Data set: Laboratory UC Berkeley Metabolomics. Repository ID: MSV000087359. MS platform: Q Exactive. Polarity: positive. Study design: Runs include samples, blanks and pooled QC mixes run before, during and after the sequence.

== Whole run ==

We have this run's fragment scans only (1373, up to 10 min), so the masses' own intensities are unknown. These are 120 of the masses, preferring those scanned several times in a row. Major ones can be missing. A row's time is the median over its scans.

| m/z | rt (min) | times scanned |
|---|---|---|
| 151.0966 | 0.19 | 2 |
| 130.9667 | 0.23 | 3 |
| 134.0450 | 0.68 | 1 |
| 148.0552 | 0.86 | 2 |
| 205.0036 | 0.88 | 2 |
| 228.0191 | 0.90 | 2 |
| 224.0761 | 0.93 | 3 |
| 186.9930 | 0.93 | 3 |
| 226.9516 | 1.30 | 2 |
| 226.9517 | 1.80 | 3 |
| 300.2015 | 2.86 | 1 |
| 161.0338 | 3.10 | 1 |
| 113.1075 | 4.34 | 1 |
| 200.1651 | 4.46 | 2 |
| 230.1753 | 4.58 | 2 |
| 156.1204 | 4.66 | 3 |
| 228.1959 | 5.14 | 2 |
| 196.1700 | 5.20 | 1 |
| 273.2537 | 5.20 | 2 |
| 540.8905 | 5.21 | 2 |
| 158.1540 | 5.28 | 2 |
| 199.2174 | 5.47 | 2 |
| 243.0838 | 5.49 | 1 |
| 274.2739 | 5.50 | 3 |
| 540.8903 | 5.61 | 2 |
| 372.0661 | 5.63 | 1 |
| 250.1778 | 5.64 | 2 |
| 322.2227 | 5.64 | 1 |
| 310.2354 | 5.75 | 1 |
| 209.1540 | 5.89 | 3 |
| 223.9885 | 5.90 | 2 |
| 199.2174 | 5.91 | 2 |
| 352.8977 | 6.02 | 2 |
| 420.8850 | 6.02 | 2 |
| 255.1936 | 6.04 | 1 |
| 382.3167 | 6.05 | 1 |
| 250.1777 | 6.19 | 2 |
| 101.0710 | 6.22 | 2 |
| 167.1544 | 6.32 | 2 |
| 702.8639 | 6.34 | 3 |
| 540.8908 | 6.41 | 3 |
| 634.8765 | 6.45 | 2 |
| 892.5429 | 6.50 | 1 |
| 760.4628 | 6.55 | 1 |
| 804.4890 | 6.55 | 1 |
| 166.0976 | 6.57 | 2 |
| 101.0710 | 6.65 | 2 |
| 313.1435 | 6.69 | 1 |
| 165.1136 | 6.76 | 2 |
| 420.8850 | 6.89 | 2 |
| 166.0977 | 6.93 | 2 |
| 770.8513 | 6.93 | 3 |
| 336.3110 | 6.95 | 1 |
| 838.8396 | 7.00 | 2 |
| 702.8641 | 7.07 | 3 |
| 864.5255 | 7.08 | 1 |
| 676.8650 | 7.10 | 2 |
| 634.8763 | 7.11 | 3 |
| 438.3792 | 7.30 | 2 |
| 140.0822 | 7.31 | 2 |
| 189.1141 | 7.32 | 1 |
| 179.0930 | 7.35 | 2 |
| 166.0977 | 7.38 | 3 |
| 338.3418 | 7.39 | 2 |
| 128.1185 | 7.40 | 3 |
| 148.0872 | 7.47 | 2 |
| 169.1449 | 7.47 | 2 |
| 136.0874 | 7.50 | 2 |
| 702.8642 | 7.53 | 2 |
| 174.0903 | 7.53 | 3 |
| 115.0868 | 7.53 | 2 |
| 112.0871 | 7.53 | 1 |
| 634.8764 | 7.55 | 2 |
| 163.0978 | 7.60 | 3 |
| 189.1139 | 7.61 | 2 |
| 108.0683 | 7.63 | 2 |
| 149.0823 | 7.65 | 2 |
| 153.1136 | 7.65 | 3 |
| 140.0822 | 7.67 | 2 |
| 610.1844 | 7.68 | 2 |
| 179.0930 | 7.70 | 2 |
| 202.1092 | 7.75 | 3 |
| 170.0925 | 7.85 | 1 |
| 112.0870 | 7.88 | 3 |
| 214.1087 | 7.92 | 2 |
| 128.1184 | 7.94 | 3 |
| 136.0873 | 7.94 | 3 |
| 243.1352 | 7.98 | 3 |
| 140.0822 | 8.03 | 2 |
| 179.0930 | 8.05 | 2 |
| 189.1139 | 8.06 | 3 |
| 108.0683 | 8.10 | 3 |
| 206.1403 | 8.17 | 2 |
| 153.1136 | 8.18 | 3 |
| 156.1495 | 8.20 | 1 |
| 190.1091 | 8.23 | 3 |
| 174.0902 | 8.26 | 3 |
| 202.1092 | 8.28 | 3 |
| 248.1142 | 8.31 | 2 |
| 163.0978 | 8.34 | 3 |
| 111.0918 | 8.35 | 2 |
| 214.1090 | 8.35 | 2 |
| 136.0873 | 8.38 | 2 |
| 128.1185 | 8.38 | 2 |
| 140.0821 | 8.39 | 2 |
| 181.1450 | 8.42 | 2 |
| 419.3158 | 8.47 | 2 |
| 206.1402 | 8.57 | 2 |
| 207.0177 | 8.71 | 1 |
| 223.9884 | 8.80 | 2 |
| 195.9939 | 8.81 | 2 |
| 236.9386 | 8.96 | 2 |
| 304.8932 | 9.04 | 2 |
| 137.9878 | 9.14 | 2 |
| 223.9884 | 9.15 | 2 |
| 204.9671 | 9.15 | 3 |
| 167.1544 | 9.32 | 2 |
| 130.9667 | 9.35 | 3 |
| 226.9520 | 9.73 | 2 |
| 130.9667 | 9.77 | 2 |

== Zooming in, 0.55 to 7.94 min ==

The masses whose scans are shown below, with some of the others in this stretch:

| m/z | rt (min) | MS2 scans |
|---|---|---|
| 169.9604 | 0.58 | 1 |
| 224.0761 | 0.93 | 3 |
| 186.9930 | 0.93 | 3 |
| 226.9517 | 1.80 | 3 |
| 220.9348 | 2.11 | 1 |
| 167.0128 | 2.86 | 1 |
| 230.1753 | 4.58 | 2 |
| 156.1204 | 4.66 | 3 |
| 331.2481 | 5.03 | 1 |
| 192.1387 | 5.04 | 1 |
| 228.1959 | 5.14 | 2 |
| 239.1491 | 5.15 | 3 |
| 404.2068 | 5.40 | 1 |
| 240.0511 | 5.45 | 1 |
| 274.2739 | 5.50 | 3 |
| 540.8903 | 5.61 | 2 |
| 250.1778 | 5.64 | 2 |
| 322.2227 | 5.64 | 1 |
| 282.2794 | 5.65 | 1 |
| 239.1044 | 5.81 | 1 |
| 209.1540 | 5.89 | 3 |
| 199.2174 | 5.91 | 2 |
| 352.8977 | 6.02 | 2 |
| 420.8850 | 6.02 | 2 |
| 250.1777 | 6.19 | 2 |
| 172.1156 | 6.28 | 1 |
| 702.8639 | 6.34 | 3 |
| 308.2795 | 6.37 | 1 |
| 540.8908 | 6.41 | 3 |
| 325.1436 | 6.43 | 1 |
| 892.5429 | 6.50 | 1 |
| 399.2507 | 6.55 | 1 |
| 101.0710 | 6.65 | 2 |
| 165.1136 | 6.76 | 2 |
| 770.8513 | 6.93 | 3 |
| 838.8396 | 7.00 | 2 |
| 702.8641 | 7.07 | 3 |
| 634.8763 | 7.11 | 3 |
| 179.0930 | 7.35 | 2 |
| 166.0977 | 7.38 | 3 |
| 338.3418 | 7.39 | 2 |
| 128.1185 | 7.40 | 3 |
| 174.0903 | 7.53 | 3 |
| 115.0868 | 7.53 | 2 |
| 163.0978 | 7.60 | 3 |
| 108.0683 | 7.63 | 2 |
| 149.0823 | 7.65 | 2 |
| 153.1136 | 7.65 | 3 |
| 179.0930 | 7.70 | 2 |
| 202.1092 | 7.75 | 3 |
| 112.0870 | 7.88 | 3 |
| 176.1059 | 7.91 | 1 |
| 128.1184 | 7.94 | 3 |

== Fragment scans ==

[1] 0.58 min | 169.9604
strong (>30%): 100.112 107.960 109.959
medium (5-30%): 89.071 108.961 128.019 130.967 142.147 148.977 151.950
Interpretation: Reads as inorganic or metal-containing ion. A better scan would help confirm this. Estimated probability 0.78.

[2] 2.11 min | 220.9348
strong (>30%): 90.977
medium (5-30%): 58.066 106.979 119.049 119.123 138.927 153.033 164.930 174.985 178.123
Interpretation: Reads as inorganic or metal-containing ion. Estimated probability 0.80.

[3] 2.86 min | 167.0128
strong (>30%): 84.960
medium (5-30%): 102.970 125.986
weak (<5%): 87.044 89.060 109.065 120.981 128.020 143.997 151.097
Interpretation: Reads as inorganic or metal-containing ion. Estimated probability 0.80.

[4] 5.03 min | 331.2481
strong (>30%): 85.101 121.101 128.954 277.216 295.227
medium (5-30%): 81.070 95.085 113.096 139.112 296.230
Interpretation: Assigned ions: 295.227 C18H31O3+, 277.216 C18H29O2+, 139.112 C9H15O+, 121.101 C9H13+, 95.085 C7H11+, 85.101 C6H13+. Likely formula C18H34O5 ([M+H]+, ion C18H35O5+). Estimated probability 0.97.

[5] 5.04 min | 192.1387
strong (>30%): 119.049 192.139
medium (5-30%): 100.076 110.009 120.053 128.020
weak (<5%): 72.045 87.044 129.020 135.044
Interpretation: Assigned ions: 119.049 C8H7O+, 100.076 C5H10NO+. The ion is C12H18NO+. Estimated probability 1.00. Likely class: Benzene and substituted derivatives.

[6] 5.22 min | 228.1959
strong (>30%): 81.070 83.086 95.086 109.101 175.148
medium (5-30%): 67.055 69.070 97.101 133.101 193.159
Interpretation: Assigned product ions: 175.148 C13H19+, 109.101 C8H13+, 95.086 C7H11+, 81.070 C6H9+. The ion is C13H26NO2+. Estimated probability 1.00. Likely class: Fatty Acyls.

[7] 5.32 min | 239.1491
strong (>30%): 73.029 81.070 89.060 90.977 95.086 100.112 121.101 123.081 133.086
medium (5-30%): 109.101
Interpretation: Assigned ions: 133.086 C6H13O3+, 123.081 C8H11O+, 121.101 C9H13+, 95.086 C7H11+, 89.060 C4H9O2+, 81.070 C6H9+. Likely formula C10H22O6 ([M+H]+, ion C10H23O6+). Estimated probability 0.90.
Candidates for C10H22O6 [M+H]+, with the chance of each: pentaethylene glycol, OCCOCCOCCOCCOCCO, p=0.10 | not listed, p=0.90

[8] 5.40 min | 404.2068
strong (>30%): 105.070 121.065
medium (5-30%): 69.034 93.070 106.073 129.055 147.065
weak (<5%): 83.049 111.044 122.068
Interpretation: Fragment formulas: 147.065 C6H11O4+, 129.055 C6H9O3+, 121.065 C8H9O+, 105.070 C8H9+, 93.070 C7H9+, 69.034 C4H5O+. Likely formula C22H26O6 ([M+NH4]+, ion C22H30NO6+). Estimated probability 0.98.
Candidates for C22H26O6 [M+NH4]+, with the chance of each: Cc1ccc(C2OC3COC(c4ccc(C)cc4)OC3C(C(O)CO)O2)cc1, p=0.47 | Cc1ccc(C2OCC(C(O)C(O)C3COC(c4ccc(C)cc4)O3)O2)cc1, p=0.09 | Cc1ccccc1C1OC2COC(c3ccccc3C)OC2C(C(O)CO)O1, p=0.04 | Cc1ccc(C2OCC(C3OC(c4ccc(C)cc4)OC3C(O)CO)O2)cc1, p=0.03 | not listed, p=0.37

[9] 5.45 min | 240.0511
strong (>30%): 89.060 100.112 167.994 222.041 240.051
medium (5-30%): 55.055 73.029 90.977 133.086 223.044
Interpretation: Precursor loses H2O to 222.041. Peaks explained: 222.041 C11H12NS2+, 167.994 C7H6NS2+, 55.055 C4H7+. Likely formula C11H13NOS2 ([M+H]+, ion C11H14NOS2+). Estimated probability 0.86. Likely class: Benzothiazoles.
Candidates for C11H13NOS2 [M+H]+, with the chance of each: 3-(1,3-benzothiazol-2-ylsulfanyl)butan-2-ol, CC(O)C(C)Sc1nc2ccccc2s1, p=0.18 | 1-(1,3-benzothiazol-2-ylsulfanyl)butan-2-ol, CCC(O)CSc1nc2ccccc2s1, p=0.12 | 1-(1,3-benzothiazol-2-ylsulfanyl)-2-methylpropan-2-ol, CC(C)(O)CSc1nc2ccccc2s1, p=0.07 | not listed, p=0.63

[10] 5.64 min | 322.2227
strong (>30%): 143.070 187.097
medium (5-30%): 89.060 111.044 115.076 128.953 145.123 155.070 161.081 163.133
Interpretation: Small ions: 163.133 C8H19O3+, 89.060 C4H9O2+. Formula candidates: C15H32NO6+ 0.34.

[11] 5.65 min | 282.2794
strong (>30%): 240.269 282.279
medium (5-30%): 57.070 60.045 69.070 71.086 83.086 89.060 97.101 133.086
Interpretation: Peaks explained: 240.269 C16H34N+, 69.070 C5H9+. The ion is C18H36NO+. Estimated probability 1.00.
Candidates, with the chance of each: N-[(2S,3R)-3-hydroxyhexadecan-2-yl]acetamide, CCCCCCCCCCCCCC(O)C(C)NC(C)=O as [M+H-H2O]+, p=0.32 | N-[(E)-hexadec-2-enyl]acetamide, CCCCCCCCCCCCCC=CCNC(C)=O as [M+H]+, p=0.04 | not listed, p=0.64

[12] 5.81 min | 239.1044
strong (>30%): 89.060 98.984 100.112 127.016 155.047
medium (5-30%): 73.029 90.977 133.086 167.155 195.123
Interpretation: Assigned ions: 127.016 C2H8O4P+, 98.984 H4O4P+. Likely formula C9H19O5P ([M+H]+, ion C9H20O5P+). Estimated probability 0.94. Likely class: Organic phosphoric acids and derivatives.
Candidates for C9H19O5P [M+H]+, with the chance of each: CCOP(=O)(OCC)OCC=C(C)CO (in silico), p=0.13 | not listed, p=0.87

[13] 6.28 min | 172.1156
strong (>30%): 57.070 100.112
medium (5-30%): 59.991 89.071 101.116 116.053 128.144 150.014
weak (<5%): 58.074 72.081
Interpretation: Peaks explained: 128.144 C8H18N+, 116.053 C5H10NS+, 100.112 C6H14N+, 72.081 C4H10N+, 59.991 CH2NS+, 57.070 C4H9+. The ion is C9H18NS+. Estimated probability 0.99. Likely class: Isothiocyanates. May be an in-source fragment.

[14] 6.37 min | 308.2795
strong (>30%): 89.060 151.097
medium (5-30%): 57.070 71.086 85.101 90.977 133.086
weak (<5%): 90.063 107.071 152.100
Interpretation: Likely formula C16H34O4 ([M+NH4]+, ion C16H38NO4+). Estimated probability 0.97. Likely class: Organooxygen compounds.
Candidates for C16H34O4 [M+NH4]+, with the chance of each: 2-[2-(2-decoxyethoxy)ethoxy]ethanol, CCCCCCCCCCOCCOCCOCCO, p=0.49 | 2-[2-[2-(8-methylnonoxy)ethoxy]ethoxy]ethanol, CC(C)CCCCCCCOCCOCCOCCO, p=0.14 | 2-[2-[2-(3-methylnonoxy)ethoxy]ethoxy]ethanol, CCCCCCC(C)CCOCCOCCOCCO, p=0.06 | 2-[2-[2-(7-methylnonoxy)ethoxy]ethoxy]ethanol, CCC(C)CCCCCCOCCOCCOCCO, p=0.04 | not listed, p=0.27

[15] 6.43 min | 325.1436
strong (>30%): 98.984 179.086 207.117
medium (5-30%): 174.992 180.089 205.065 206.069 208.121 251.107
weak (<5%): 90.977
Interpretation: Fragments: 251.107 C17H15O2+, 207.117 C16H15+, 205.065 C15H9O+, 179.086 C14H11+. Likely formula C20H20O4 ([M+H]+, ion C20H21O4+). Estimated probability 0.96.
Candidates for C20H20O4 [M+H]+, with the chance of each: ethyl 9-(2-ethoxy-2-oxoethyl)fluorene-9-carboxylate, CCOC(=O)CC1(C(=O)OCC)c2ccccc2-c2ccccc21, p=0.20 | CCOC(=O)C1(C(=O)OCC)Cc2ccccc2-c2ccccc21 (in silico), p=0.07 | diethyl 2-(9H-fluoren-9-yl)propanedioate, CCOC(=O)C(C(=O)OCC)C1c2ccccc2-c2ccccc21, p=0.05 | not listed, p=0.68

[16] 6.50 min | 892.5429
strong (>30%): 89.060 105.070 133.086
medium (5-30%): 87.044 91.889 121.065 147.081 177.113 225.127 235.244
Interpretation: Peaks explained: 225.127 C16H17O+, 147.081 C10H11O+, 121.065 C8H9O+, 105.070 C8H9+, 87.044 C4H7O2+. Likely formula C48H74O14 ([M+NH4]+, ion C48H78NO14+). Estimated probability 0.90. Likely class: Benzene and substituted derivatives.

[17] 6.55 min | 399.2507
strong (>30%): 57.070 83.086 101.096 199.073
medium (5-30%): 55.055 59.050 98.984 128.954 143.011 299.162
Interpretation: Assigned ions: 299.162 C12H28O6P+, 199.073 C6H16O5P+, 101.096 C6H13O+, 83.086 C6H11+, 57.070 C4H9+, 55.055 C4H7+. C18H39O7P, seen as [M+H]+; assigned to Tri(butoxyethyl)phosphate, CCCCOCCOP(=O)(OCCOCCCC)OCCOCCCC. Estimated probability 0.96. Likely class: Organic phosphoric acids and derivatives.
Candidates for C18H39O7P [M+H]+, with the chance of each: Tri(butoxyethyl)phosphate, CCCCOCCOP(=O)(OCCOCCCC)OCCOCCCC, p=0.96 | not listed, p=0.04

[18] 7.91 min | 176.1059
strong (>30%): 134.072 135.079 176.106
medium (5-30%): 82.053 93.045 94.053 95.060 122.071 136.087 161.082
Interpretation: Ion formula probably C11H14NO+. This spectrum alone may not be enough to confirm it.

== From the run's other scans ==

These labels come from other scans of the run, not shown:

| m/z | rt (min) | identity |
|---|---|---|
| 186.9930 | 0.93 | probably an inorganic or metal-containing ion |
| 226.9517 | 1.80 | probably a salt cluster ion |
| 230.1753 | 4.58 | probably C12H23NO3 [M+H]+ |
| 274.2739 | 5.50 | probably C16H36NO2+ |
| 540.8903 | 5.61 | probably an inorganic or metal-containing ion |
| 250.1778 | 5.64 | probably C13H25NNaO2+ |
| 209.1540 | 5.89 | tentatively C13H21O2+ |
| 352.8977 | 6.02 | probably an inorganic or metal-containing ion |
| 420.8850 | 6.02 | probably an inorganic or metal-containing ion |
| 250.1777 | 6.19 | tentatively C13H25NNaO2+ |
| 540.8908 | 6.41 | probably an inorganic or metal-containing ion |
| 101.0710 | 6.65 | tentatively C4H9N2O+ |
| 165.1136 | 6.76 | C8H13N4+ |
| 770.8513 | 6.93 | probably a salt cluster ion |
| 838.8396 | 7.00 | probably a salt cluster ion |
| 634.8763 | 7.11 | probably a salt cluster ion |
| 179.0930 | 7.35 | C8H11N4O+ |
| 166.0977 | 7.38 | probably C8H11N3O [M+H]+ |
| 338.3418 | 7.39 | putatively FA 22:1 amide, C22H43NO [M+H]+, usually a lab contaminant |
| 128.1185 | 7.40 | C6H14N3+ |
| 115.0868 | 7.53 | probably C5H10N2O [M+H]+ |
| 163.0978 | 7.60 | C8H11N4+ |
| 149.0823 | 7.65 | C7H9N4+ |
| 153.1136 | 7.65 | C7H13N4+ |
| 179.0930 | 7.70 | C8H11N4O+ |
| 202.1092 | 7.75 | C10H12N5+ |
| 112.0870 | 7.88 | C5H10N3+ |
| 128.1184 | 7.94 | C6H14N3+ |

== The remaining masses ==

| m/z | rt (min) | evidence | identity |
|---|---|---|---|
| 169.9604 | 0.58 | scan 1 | probably an inorganic or metal-containing ion |
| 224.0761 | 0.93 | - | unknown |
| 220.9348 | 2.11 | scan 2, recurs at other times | probably an inorganic or metal-containing ion (perhaps background, or a peak's tail) |
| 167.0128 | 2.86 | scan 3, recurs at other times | probably an inorganic or metal-containing ion (perhaps background, or a peak's tail) |
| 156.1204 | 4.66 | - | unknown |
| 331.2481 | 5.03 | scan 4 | probably C18H34O5 [M+H]+ |
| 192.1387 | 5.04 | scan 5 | C12H18NO+ |
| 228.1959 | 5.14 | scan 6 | C13H26NO2+ |
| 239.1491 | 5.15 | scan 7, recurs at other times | probably C10H22O6 [M+H]+ (perhaps background, or a peak's tail) |
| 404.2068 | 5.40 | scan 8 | probably C22H26O6 [M+NH4]+ |
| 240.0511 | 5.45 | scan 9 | probably C11H13NOS2 [M+H]+ |
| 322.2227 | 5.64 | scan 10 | unknown |
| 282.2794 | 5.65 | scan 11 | C18H36NO+ |
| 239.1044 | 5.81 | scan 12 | probably C9H19O5P [M+H]+ |
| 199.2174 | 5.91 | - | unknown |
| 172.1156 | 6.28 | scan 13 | C9H18NS+ |
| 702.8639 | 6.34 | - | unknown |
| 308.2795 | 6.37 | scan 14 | probably C16H34O4 [M+NH4]+ |
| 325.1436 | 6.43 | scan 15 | probably C20H20O4 [M+H]+ |
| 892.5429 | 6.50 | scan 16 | probably C48H74O14 [M+NH4]+, in a PEG-type series, so probably a contaminant |
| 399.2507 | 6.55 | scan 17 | Tri(butoxyethyl)phosphate, C18H39O7P [M+H]+, usually a lab contaminant |
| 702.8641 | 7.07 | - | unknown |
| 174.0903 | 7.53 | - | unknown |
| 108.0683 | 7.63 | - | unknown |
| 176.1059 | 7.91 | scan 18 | tentatively C11H14NO+ |